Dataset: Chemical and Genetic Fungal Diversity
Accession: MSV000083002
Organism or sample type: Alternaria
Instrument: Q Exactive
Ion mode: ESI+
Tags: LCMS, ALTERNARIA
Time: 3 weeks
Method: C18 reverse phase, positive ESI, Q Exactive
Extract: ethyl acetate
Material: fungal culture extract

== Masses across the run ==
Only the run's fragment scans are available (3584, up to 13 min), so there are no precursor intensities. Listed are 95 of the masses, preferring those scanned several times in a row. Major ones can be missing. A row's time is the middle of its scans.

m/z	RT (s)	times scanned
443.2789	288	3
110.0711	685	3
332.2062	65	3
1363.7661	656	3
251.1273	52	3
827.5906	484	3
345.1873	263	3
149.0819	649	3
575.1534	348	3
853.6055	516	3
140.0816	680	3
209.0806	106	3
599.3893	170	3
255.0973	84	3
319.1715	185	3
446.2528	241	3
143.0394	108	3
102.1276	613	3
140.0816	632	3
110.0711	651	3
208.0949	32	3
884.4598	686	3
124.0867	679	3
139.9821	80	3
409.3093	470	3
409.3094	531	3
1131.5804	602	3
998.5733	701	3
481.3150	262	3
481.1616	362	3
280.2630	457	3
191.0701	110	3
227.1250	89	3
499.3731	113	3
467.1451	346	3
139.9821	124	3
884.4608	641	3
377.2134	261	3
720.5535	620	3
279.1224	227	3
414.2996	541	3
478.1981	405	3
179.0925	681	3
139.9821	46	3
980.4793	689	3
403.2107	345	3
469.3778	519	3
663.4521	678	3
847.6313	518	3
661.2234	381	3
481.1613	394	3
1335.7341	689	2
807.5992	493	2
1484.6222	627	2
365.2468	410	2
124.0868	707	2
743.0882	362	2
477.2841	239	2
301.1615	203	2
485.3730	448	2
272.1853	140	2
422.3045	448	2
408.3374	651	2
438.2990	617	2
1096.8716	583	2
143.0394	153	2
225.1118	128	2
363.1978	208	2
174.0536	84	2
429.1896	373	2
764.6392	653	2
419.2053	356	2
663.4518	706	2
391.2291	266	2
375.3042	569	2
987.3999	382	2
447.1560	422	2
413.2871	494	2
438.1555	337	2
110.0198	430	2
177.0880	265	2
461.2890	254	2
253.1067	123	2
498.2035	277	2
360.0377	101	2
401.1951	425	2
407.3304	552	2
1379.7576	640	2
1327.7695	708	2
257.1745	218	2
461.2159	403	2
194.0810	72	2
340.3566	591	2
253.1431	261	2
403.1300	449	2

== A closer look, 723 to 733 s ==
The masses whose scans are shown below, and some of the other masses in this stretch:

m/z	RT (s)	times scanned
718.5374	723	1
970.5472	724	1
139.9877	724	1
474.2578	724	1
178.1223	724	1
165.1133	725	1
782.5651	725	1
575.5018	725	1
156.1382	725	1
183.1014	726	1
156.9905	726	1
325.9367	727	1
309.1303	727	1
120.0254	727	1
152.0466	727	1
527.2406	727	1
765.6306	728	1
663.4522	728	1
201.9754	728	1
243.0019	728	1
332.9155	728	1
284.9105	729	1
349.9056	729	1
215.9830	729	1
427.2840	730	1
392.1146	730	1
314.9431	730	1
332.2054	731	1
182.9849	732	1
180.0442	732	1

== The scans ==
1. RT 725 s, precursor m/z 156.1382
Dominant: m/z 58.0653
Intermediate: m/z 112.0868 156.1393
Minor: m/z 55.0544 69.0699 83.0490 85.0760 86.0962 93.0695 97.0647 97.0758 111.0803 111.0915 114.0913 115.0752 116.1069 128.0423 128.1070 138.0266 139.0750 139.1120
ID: [M+H]+ of C9H17NO; best candidate, uncertain: Triacetonamine, CC1(C)CC(=O)CC(C)(C)N1.
Peak formulas, by exact mass: 58.0653 C3H8N+ loss of C6H10O; 69.0699 C5H9+ loss of C4H9NO; 83.0490 C5H7O+ loss of C4H11N; 97.0647 C6H9O+ loss of C3H9N; 111.0803 C7H11O+ loss of C2H7N; 114.0913 C6H12NO+ loss of C3H6; 128.1070 C7H14NO+ loss of C2H4; 156.1393 C9H18NO+ precursor
Structure candidates for C9H17NO [M+H]+, most likely first: 0.61 Triacetonamine, CC1(C)CC(=O)CC(C)(C)N1; 0.06 3-amino-3,5,5-trimethylcyclohexan-1-one, CC1(C)CC(=O)CC(C)(N)C1; 0.04 6-amino-2,6-dimethylhept-2-en-4-one, CC(C)=CC(=O)CC(C)(C)N; 0.29 not listed

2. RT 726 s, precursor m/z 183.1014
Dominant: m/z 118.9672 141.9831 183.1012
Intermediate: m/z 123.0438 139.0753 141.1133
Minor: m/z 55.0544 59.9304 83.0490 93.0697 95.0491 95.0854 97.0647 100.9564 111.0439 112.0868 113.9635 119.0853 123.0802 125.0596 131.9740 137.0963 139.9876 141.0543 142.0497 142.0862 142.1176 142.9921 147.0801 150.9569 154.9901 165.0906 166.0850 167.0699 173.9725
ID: The ion is C10H15O3+. This scan alone may not settle the call. Some main peaks are unassigned, so the spectrum may be mixed.

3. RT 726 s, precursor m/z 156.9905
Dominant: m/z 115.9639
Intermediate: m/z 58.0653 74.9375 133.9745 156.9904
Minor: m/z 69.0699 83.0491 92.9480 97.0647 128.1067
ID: Reads as nickel adduct ion (NiC4H7N2O+).

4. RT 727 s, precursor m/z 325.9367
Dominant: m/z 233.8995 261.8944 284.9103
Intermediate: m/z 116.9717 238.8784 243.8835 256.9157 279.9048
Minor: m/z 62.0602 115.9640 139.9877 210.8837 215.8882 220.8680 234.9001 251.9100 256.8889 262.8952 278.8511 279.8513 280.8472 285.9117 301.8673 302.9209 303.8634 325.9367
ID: Likely inorganic or metal-containing ion.

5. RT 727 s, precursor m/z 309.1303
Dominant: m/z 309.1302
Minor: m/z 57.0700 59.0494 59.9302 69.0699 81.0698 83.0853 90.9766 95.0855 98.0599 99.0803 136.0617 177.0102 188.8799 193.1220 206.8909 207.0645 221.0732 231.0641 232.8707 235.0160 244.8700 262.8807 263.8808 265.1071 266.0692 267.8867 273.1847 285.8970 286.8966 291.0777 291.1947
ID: Ion formula probably C14H22NaO6+. This scan alone may not settle the call.

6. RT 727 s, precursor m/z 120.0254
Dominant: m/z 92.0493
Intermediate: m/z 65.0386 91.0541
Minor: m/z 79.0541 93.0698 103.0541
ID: No annotation.

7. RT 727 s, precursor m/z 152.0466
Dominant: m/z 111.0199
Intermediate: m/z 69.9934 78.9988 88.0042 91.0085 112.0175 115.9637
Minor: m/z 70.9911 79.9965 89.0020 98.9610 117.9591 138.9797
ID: Ion formula probably C6H11KNO+. This ion alone may not settle the call. Some main peaks are unassigned, so the spectrum may be mixed.

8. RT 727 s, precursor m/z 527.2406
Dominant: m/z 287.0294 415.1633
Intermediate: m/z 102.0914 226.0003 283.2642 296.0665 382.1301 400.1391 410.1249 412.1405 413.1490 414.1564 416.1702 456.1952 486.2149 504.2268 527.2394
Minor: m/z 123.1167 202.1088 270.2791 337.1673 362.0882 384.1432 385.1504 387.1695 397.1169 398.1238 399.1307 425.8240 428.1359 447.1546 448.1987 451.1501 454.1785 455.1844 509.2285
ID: Small ions: 123.1167 C9H15+, 102.0914 C5H12NO+.

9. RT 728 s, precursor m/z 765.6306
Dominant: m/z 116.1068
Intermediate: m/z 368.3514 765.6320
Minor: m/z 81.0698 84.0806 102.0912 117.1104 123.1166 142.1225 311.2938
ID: Small ions: 142.1225 C8H16NO+, 123.1166 C9H15+, 116.1068 C6H14NO+, 84.0806 C5H10N+, 81.0698 C6H9+.

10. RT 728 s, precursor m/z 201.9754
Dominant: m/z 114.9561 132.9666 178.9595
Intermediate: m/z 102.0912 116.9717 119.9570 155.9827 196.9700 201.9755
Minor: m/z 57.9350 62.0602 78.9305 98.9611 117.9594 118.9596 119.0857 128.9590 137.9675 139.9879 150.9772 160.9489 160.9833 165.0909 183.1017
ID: Likely inorganic or metal-containing ion.

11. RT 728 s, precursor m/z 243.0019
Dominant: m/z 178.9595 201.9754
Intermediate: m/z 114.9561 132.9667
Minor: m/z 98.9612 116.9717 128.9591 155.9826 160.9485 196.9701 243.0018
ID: Likely inorganic or metal-containing ion.

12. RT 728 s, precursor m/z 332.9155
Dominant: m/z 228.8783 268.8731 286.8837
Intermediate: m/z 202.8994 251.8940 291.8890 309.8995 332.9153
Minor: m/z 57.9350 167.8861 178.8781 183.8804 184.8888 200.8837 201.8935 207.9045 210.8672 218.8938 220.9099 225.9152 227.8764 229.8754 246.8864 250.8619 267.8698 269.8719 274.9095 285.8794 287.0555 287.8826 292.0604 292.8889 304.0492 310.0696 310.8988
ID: Likely inorganic or metal-containing ion.

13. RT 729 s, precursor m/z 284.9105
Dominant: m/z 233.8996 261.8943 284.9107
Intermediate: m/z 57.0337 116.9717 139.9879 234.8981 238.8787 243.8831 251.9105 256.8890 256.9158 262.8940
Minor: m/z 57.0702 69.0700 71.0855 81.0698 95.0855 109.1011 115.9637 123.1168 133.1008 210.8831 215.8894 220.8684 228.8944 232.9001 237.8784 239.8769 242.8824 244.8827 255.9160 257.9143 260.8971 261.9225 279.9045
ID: Likely inorganic or metal-containing ion.

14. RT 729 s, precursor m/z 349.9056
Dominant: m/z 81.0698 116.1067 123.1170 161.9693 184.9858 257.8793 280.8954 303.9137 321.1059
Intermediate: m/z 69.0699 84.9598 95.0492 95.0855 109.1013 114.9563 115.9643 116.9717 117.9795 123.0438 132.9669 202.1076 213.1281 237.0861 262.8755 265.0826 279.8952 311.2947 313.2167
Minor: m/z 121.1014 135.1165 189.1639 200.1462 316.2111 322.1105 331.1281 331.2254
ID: Likely inorganic or metal-containing ion. This scan alone may not settle the call.

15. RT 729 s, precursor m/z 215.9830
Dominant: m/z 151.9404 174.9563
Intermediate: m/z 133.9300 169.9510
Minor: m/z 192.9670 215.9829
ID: Likely inorganic or metal-containing ion.

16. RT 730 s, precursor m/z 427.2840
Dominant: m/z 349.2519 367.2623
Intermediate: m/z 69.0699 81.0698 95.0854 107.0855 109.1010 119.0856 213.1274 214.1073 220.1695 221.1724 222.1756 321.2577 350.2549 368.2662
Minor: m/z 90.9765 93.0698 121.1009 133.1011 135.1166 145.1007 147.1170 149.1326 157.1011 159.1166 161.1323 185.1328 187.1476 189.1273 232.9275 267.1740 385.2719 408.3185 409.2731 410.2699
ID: Ion formula probably C27H39O4+.
Peak formulas, by exact mass: 69.0699 C5H9+; 81.0698 C6H9+; 93.0698 C7H9+; 95.0854 C7H11+; 107.0855 C8H11+; 109.1010 C8H13+; 119.0856 C9H11+; 121.1009 C9H13+; 133.1011 C10H13+; 135.1166 C10H15+; 145.1007 C11H13+; 147.1170 C11H15+; 149.1326 C11H17+; 157.1011 C12H13+; 159.1166 C12H15+; 161.1323 C12H17+; 185.1328 C14H17+; 187.1476 C14H19+; 189.1273 C13H17O+; 213.1274 C15H17O+; 267.1740 C19H23O+ loss of C8H16O3; 321.2577 C24H33+ loss of C3H6O4; 349.2519 C25H33O+ loss of C2H6O3; 367.2623 C25H35O2+ loss of C2H4O2; 385.2719 C25H37O3+ loss of C2H2O; 409.2731 C27H37O3+ loss of H2O

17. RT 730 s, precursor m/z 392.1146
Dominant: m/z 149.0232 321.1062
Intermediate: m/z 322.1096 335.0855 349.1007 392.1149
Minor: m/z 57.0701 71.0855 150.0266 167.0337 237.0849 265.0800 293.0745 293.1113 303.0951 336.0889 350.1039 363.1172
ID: Small ions: 71.0855 C5H11+, 57.0701 C4H9+.

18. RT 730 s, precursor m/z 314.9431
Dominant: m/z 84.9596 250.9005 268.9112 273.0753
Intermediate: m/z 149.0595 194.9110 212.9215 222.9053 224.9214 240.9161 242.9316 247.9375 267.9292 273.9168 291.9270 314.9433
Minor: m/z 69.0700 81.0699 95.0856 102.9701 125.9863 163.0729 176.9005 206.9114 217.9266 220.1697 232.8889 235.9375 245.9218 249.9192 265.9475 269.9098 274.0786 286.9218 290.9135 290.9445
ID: Likely inorganic or metal-containing ion.

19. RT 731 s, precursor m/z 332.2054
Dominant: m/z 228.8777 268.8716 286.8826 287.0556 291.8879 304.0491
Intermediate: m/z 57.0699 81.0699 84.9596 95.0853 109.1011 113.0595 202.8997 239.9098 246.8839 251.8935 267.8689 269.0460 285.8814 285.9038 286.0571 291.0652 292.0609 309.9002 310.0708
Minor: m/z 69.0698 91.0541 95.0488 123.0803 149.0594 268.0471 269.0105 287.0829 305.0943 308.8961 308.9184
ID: Ion formula probably C16H30NO6+. This scan alone may not settle the call. Some main peaks are unassigned, so the spectrum may be mixed.

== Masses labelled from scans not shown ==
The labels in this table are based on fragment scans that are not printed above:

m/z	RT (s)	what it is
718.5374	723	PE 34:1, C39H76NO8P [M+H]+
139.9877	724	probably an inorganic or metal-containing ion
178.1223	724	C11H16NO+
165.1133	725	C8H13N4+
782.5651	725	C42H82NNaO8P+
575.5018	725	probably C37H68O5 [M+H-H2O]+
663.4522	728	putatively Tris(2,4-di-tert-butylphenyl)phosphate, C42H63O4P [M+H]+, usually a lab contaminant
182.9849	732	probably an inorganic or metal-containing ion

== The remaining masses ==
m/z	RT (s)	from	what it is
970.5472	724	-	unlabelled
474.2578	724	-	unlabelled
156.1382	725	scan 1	tentatively Triacetonamine, C9H17NO [M+H]+, usually a lab contaminant
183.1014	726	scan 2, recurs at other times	probably C10H15O3+ (the spectrum may be mixed) (perhaps background, or a peak's tail)
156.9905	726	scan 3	probably a nickel adduct ion
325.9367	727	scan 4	probably an inorganic or metal-containing ion
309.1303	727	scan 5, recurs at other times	tentatively C14H22NaO6+ (perhaps background, or a peak's tail)
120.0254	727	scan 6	unlabelled
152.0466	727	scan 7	tentatively C6H11KNO+ (the spectrum may be mixed)
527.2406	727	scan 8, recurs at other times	unlabelled (perhaps background, or a peak's tail)
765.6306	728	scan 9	unlabelled
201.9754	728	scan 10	probably an inorganic or metal-containing ion
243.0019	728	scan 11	probably an inorganic or metal-containing ion
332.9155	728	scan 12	probably an inorganic or metal-containing ion
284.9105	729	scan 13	probably an inorganic or metal-containing ion
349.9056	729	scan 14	probably an inorganic or metal-containing ion
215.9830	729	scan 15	probably an inorganic or metal-containing ion
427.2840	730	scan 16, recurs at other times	tentatively C27H39O4+ (perhaps background, or a peak's tail)
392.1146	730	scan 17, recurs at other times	unlabelled (perhaps background, or a peak's tail)
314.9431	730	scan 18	probably an inorganic or metal-containing ion
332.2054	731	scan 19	tentatively C16H30NO6+ (the spectrum may be mixed)
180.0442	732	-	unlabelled